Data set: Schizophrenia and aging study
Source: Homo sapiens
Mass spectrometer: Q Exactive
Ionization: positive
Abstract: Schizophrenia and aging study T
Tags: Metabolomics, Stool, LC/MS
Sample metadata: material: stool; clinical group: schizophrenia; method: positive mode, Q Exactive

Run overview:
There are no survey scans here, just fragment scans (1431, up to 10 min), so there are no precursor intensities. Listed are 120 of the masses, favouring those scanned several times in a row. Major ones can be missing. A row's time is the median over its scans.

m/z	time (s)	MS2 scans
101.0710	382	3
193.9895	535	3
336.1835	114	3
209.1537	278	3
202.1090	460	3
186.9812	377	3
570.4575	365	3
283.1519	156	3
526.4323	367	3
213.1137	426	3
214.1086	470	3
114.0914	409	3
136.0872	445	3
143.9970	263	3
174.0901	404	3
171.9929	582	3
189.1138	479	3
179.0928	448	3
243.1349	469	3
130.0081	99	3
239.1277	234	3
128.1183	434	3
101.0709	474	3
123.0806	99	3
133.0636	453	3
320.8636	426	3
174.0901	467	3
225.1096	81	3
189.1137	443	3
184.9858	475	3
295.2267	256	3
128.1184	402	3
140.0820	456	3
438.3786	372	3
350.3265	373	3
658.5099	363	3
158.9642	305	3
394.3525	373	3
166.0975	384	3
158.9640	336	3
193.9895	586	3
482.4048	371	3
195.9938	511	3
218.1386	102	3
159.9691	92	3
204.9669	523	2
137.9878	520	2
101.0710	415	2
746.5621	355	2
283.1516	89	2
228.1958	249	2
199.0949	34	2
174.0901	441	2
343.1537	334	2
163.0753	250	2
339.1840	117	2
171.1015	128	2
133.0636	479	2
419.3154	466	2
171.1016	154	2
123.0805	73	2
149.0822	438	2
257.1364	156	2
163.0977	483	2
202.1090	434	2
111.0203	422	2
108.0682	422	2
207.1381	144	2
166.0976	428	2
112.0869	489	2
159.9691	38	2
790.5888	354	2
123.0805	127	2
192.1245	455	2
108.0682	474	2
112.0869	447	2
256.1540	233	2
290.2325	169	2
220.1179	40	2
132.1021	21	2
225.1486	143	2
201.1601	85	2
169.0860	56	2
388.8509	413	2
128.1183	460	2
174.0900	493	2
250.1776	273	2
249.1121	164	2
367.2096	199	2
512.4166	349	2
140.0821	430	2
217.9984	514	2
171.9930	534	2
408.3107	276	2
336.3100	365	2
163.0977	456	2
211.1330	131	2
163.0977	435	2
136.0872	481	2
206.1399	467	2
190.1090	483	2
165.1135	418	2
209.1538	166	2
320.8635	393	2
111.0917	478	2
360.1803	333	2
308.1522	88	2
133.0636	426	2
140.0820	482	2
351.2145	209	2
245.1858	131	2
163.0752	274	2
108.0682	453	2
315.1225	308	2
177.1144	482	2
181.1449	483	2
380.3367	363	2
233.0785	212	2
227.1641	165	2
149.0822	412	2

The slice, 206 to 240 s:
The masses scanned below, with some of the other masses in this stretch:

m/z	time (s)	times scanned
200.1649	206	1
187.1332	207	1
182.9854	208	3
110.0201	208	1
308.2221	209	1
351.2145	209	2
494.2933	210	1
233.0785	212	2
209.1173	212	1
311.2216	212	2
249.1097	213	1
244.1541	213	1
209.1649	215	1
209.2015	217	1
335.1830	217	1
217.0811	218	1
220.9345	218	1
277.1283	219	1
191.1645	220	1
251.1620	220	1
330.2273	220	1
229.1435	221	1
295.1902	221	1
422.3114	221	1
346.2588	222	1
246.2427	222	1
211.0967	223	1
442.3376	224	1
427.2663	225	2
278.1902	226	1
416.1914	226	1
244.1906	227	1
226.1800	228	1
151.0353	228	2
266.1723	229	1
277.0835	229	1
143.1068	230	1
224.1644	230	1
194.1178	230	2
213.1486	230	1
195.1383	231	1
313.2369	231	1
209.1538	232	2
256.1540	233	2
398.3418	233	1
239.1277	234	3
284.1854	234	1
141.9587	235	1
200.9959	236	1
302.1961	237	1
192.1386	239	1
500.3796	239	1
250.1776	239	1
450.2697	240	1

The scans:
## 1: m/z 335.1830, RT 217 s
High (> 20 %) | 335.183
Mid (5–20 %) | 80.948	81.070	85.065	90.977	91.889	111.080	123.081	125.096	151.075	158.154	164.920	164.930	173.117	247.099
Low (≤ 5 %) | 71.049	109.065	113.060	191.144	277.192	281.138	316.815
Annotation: The ion is C17H28NaO5+. This ion alone may not settle the call.

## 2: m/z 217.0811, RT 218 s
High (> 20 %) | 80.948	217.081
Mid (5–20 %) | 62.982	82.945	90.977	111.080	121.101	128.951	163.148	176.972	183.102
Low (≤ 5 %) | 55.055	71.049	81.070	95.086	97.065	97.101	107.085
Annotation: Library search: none. Formula: undetermined. Fragments with one fitting formula: 71.049 C4H7O+, 55.055 C4H7+.

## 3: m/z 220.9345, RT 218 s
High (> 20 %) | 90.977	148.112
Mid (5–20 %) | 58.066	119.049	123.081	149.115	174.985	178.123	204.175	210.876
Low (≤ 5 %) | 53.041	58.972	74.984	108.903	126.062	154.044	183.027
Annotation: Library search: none. Formula: undetermined.

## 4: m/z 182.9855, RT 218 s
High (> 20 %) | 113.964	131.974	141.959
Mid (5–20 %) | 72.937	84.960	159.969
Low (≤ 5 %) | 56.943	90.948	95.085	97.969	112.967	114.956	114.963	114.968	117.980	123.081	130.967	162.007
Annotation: Reads as inorganic or metal-containing ion. (p = 0.80)

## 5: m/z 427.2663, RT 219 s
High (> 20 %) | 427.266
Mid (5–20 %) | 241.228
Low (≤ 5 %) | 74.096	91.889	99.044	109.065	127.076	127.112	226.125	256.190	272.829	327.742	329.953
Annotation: The ion is C21H40NaO7+. This ion alone may not settle the call.

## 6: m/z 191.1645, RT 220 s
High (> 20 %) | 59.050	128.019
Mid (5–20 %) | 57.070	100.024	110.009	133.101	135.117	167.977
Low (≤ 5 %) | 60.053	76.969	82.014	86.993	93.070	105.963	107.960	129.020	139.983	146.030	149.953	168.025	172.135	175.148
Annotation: C10H23O3+; most likely C10H22O3 as [M+H]+. No structure assigned. (p = 0.90). Likely class: Organooxygen compounds.
Peaks:
59.050: C3H7O+ (loss of C7H16O2)
57.070: C4H9+ (loss of C6H14O3)
Possible structures for C10H22O3 [M+H]+ (probability):
1-(1-butoxypropan-2-yloxy)propan-2-ol, CCCCOCC(C)OCC(C)O: 27%
2-(2-butoxypropoxy)propan-1-ol, CCCCOC(C)COC(C)CO: 5%
3-(3-butoxypropoxy)propan-1-ol, CCCCOCCCOCCCO (in silico): 3%
1-(2-butoxypropoxy)propan-2-ol, CCCCOC(C)COCC(C)O: 3%
other: 62%

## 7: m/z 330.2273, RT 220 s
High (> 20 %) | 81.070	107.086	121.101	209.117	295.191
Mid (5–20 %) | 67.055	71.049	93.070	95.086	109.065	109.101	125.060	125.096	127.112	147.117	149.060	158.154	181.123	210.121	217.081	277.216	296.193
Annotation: C17H32NO5+; most likely C17H28O5 as [M+NH4]+. No structure assigned. (p = 0.95).
Peaks:
295.191: C17H27O4+ (loss of H2O + NH3)
181.123: C11H17O2+ (loss of C6H15NO3)
158.154: C9H20NO+ (loss of C8H12O4)
149.060: C9H9O2+
147.117: C11H15+
127.112: C8H15O+
125.096: C8H13O+
125.060: C7H9O2+
121.101: C9H13+
109.101: C8H13+
109.065: C7H9O+
107.086: C8H11+
95.086: C7H11+
93.070: C7H9+
81.070: C6H9+
71.049: C4H7O+
67.055: C5H7+

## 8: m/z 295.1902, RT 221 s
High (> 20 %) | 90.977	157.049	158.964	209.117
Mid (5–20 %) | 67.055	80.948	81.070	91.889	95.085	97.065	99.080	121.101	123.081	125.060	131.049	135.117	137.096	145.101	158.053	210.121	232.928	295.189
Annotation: Comes out with scan 7, and together they fit one molecule, C17H28O5, as [M+NH4]+ there and [M+H-H2O]+ here. So this ion is probably C17H27O4+.

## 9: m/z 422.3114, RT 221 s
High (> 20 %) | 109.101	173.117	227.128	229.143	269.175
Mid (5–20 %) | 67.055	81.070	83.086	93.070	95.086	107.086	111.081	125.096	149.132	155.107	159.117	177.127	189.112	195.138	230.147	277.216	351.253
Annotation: Tentatively the lipid MG 18:1;O3 (C21H40O7, [M+NH4]+). (p = 0.55).
Peaks:
351.253: C21H35O4+
277.216: C18H29O2+
229.143: C12H21O4+
227.128: C12H19O4+
195.138: C12H19O2+
189.112: C9H17O4+
177.127: C12H17O+
173.117: C9H17O3+
159.117: C12H15+
155.107: C9H15O2+
149.132: C11H17+
125.096: C8H13O+
111.081: C7H11O+
109.101: C8H13+
107.086: C8H11+
95.086: C7H11+
93.070: C7H9+
83.086: C6H11+
81.070: C6H9+
67.055: C5H7+

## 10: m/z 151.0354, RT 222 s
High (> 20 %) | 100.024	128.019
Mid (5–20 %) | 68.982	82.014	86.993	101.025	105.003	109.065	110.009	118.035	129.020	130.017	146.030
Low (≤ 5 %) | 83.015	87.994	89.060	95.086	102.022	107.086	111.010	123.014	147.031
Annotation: Likely magnesium adduct ion: MgC5H7N2O2+. (p = 0.79)

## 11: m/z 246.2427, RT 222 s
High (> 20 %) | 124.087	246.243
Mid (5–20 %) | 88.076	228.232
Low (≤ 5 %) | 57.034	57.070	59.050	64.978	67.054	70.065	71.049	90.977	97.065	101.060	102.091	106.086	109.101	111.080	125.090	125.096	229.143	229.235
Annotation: The ion is C14H32NO2+.

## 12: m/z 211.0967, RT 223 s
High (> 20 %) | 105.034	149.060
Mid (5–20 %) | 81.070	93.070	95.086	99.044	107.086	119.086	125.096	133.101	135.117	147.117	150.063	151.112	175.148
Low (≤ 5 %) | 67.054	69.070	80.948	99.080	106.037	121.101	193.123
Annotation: Tentatively 2-(2-Hydroxyethoxy)ethyl benzoate, O=C(OCCOCCO)c1ccccc1 (C11H14O4, [M+H]+). (p = 0.52). Likely class: Benzene and substituted derivatives.
Peaks:
149.060: C9H9O2+ (loss of C2H6O2)
133.101: C10H13+ (loss of CH2O4)
125.096: C8H13O+ (loss of C3H2O3)
119.086: C9H11+ (loss of C2H4O4)
107.086: C8H11+ (loss of C3H4O4)
105.034: C7H5O+ (loss of C4H10O3)
99.044: C5H7O2+ (loss of C6H8O2)
95.086: C7H11+ (loss of C4H4O4)
93.070: C7H9+ (loss of C4H6O4)
81.070: C6H9+ (loss of C5H6O4)
69.070: C5H9+ (loss of C6H6O4)
67.054: C5H7+ (loss of C6H8O4)
Possible structures for C11H14O4 [M+H]+ (probability):
2-(2-Hydroxyethoxy)ethyl benzoate, O=C(OCCOCCO)c1ccccc1: 52%
other: 48%

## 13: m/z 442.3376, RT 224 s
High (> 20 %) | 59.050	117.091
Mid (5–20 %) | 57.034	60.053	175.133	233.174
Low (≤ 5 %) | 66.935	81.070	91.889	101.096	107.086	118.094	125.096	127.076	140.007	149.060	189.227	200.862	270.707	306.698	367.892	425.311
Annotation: [M+NH4]+ of C21H44O8, probably PPG (7), CC(O)COC(C)COC(C)COC(C)COC(C)COC(C)COC(C)CO. (p = 0.83). Likely class: Organooxygen compounds.
Peaks:
175.133: C9H19O3+
117.091: C6H13O2+
59.050: C3H7O+
57.034: C3H5O+
Possible structures for C21H44O8 [M+NH4]+ (probability):
PPG (7), CC(O)COC(C)COC(C)COC(C)COC(C)COC(C)COC(C)CO: 83%
CC(O)COCC(C)OCC(C)OCC(C)OCC(C)OCC(C)OCC(C)O: 3%
other: 14%

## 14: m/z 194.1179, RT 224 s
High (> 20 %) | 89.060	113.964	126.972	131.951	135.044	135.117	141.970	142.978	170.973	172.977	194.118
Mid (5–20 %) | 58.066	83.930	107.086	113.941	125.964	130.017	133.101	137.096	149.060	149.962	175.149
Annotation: Tentative composition C11H16NO2+. This scan alone may not settle the call. Much of the strong signal is not assigned to this ion.

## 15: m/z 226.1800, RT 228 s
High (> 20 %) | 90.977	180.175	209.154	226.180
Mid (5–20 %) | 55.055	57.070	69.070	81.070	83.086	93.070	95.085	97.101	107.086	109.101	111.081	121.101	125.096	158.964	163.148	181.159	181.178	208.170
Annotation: Tentative composition C13H24NO2+. (p = 0.88).
Peaks:
226.180: C13H24NO2+ (precursor)
209.154: C13H21O2+ (loss of NH3)
208.170: C13H22NO+ (loss of H2O)
181.159: C12H21O+ (loss of CH3NO)
180.175: C12H22N+ (loss of CH2O2)
163.148: C12H19+ (loss of CH5NO2)
125.096: C8H13O+ (loss of C5H11NO)
121.101: C9H13+ (loss of C4H11NO2)
111.081: C7H11O+ (loss of C6H13NO)
109.101: C8H13+ (loss of C5H11NO2)
107.086: C8H11+ (loss of C5H13NO2)
97.101: C7H13+ (loss of C6H11NO2)
95.085: C7H11+ (loss of C6H13NO2)
93.070: C7H9+ (loss of C6H15NO2)
83.086: C6H11+ (loss of C7H13NO2)
81.070: C6H9+ (loss of C7H15NO2)
69.070: C5H9+ (loss of C8H15NO2)
57.070: C4H9+ (loss of C9H15NO2)
55.055: C4H7+ (loss of C9H17NO2)

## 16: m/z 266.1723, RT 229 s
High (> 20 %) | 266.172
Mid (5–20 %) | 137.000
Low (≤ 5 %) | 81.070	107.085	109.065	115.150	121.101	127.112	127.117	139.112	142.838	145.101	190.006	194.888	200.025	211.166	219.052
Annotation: Tentative composition C13H25NNaO3+. This scan alone may not settle the call.

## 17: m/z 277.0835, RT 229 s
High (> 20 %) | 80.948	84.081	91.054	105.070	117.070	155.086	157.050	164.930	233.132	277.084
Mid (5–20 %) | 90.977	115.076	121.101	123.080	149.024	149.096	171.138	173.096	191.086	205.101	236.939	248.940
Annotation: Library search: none. Formula: undetermined. Fragments with one fitting formula: 157.050 C7H9O4+, 155.086 C12H11+, 149.096 C10H13O+, 123.080 C8H11O+, 121.101 C9H13+, 117.070 C9H9+, 115.076 C6H11O2+, 105.070 C8H9+, 91.054 C7H7+, 84.081 C5H10N+.

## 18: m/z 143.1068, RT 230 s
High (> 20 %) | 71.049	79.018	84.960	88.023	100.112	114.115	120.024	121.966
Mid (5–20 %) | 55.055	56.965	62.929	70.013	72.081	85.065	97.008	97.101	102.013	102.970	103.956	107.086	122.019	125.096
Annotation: Tentative composition C8H15O2+. Much of the strong signal is not assigned to this ion.

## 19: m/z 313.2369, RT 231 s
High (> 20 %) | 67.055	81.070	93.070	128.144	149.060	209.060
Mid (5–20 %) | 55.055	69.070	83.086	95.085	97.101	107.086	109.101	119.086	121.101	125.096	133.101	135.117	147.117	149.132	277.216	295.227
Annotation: C18H33O4+; most likely C18H32O4 as [M+H]+. No structure assigned. (p = 0.76).
Peaks:
295.227: C18H31O3+ (loss of H2O)
277.216: C18H29O2+ (loss of 2 H2O)
149.132: C11H17+ (loss of C7H16O4)
149.060: C9H9O2+
147.117: C11H15+
135.117: C10H15+ (loss of C8H18O4)
133.101: C10H13+
125.096: C8H13O+ (loss of C10H20O3)
121.101: C9H13+ (loss of C9H20O4)
119.086: C9H11+
109.101: C8H13+
107.086: C8H11+
97.101: C7H13+
95.085: C7H11+
93.070: C7H9+
83.086: C6H11+
81.070: C6H9+
69.070: C5H9+
67.055: C5H7+
55.055: C4H7+

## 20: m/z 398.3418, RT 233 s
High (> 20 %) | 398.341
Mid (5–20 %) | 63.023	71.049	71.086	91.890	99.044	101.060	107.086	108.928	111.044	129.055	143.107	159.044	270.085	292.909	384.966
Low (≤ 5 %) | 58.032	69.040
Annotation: Tentative composition C27H44NO+. This scan alone may not settle the call.

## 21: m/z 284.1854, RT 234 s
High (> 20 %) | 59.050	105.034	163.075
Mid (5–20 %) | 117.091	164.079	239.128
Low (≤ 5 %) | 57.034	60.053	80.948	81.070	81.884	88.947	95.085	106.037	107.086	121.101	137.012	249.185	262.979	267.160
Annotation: Tentative composition C15H26NO4+. Much of the strong signal is not assigned to this ion.

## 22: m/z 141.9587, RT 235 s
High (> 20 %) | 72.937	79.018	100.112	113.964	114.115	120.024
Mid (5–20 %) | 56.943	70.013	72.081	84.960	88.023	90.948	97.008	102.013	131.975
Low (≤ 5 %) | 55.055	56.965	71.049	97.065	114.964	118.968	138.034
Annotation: Likely iron adduct ion: FeC3H4NO2+. (p = 0.97)

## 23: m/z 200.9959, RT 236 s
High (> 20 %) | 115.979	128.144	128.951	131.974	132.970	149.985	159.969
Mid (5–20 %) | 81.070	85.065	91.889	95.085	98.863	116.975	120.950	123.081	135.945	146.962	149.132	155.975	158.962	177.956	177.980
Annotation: Reads as inorganic or metal-containing ion. (p = 0.80)

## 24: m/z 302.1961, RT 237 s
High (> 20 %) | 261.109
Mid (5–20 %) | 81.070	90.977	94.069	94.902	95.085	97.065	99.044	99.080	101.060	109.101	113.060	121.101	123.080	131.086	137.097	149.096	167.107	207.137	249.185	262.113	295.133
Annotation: Tentative composition C15H28NO5+. Much of the strong signal is not assigned to this ion.

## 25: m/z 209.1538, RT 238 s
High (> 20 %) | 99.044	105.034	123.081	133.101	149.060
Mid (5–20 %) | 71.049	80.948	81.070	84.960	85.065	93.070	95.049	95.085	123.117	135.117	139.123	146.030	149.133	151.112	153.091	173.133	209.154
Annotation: Tentative composition C13H21O2+. (p = 0.67).
Peaks:
209.154: C13H21O2+ (precursor)
173.133: C13H17+ (loss of 2 H2O)
153.091: C9H13O2+ (loss of C4H8)
151.112: C10H15O+ (loss of C3H6O)
149.133: C11H17+ (loss of C2H4O2)
135.117: C10H15+ (loss of C3H6O2)
133.101: C10H13+ (loss of C3H8O2)
123.117: C9H15+ (loss of C4H6O2)
123.081: C8H11O+ (loss of C5H10O)
105.034: C7H5O+
99.044: C5H7O2+ (loss of C8H14)
95.085: C7H11+ (loss of C6H10O2)
95.049: C6H7O+ (loss of C7H14O)
93.070: C7H9+ (loss of C6H12O2)
85.065: C5H9O+ (loss of C8H12O)
81.070: C6H9+ (loss of C7H12O2)
71.049: C4H7O+ (loss of C9H14O)

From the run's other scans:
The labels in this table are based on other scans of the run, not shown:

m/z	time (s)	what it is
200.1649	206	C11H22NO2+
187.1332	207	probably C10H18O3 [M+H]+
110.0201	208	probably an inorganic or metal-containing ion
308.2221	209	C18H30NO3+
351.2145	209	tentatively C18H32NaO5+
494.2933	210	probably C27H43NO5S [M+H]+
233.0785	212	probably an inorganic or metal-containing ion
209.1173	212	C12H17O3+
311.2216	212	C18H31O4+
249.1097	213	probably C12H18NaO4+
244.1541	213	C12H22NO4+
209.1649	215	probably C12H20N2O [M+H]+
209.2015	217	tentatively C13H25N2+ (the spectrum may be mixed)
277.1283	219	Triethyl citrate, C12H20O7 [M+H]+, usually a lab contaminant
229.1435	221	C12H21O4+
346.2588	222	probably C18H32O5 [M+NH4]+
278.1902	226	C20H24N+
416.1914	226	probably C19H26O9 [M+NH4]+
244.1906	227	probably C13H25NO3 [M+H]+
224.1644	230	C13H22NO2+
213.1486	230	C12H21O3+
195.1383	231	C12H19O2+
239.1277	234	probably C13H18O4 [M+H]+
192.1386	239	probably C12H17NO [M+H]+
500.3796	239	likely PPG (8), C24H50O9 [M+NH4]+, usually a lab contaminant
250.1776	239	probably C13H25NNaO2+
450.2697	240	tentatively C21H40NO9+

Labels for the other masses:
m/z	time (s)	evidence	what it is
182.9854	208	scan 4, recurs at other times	probably an inorganic or metal-containing ion (perhaps background, or a peak's tail)
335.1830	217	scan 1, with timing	probably [M+Na]+ of the molecule that gives 330.2273 (C17H28O5)
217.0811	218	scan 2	unknown
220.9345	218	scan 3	unknown
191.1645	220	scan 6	probably C10H22O3 [M+H]+
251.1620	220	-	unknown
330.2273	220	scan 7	probably C17H28O5 [M+NH4]+
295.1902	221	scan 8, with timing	probably [M+H-H2O]+ of the molecule that gives 330.2273 (C17H28O5)
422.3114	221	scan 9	tentatively MG 18:1;O3, C21H40O7 [M+NH4]+
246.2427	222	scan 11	probably C14H32NO2+
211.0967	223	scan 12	tentatively 2-(2-Hydroxyethoxy)ethyl benzoate, C11H14O4 [M+H]+, usually a lab contaminant
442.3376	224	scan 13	likely PPG (7), C21H44O8 [M+NH4]+, usually a lab contaminant
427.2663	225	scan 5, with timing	probably [M+Na]+ of the molecule that gives 422.3114 (tentatively MG 18:1;O3)
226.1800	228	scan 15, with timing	probably [M+H-H2O]+ of the molecule that gives 244.1906 (C13H25NO3)
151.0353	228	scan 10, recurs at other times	probably a magnesium adduct ion (perhaps background, or a peak's tail)
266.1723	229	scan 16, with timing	probably [M+Na]+ of the molecule that gives 244.1906 (C13H25NO3)
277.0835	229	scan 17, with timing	probably [M+K]+ of the molecule that gives 239.1277 (C13H18O4)
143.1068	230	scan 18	tentatively C8H15O2+ (the spectrum may be mixed)
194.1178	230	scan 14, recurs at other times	tentatively C11H16NO2+ (the spectrum may be mixed) (perhaps background, or a peak's tail)
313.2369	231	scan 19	probably C18H32O4 [M+H]+
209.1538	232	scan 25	tentatively C13H21O2+
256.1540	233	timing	probably [M+NH4]+ of the molecule that gives 239.1277 (C13H18O4)
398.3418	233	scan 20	tentatively C27H44NO+
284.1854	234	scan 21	tentatively C15H26NO4+ (the spectrum may be mixed)
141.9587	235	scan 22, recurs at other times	probably an iron adduct ion (perhaps background, or a peak's tail)
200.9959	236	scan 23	probably an inorganic or metal-containing ion
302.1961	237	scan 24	tentatively C15H28NO5+ (the spectrum may be mixed)

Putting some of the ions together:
- At 220 s, 3 masses probably come from one molecule, C17H28O5: 330.2273 [M+NH4]+, 335.1830 [M+Na]+ and 295.1902 [M+H-H2O]+.
- At 221 s, 2 masses probably come from one molecule, tentatively MG 18:1;O3 (C21H40O7): 422.3114 [M+NH4]+ and 427.2663 [M+Na]+.
- At 227 s, 3 masses probably come from one molecule, C13H25NO3: 244.1906 [M+H]+, 266.1723 [M+Na]+ and 226.1800 [M+H-H2O]+.
- At 234 s, 3 masses probably come from one molecule, C13H18O4: 239.1277 [M+H]+, 256.1540 [M+NH4]+ and 277.0835 [M+K]+.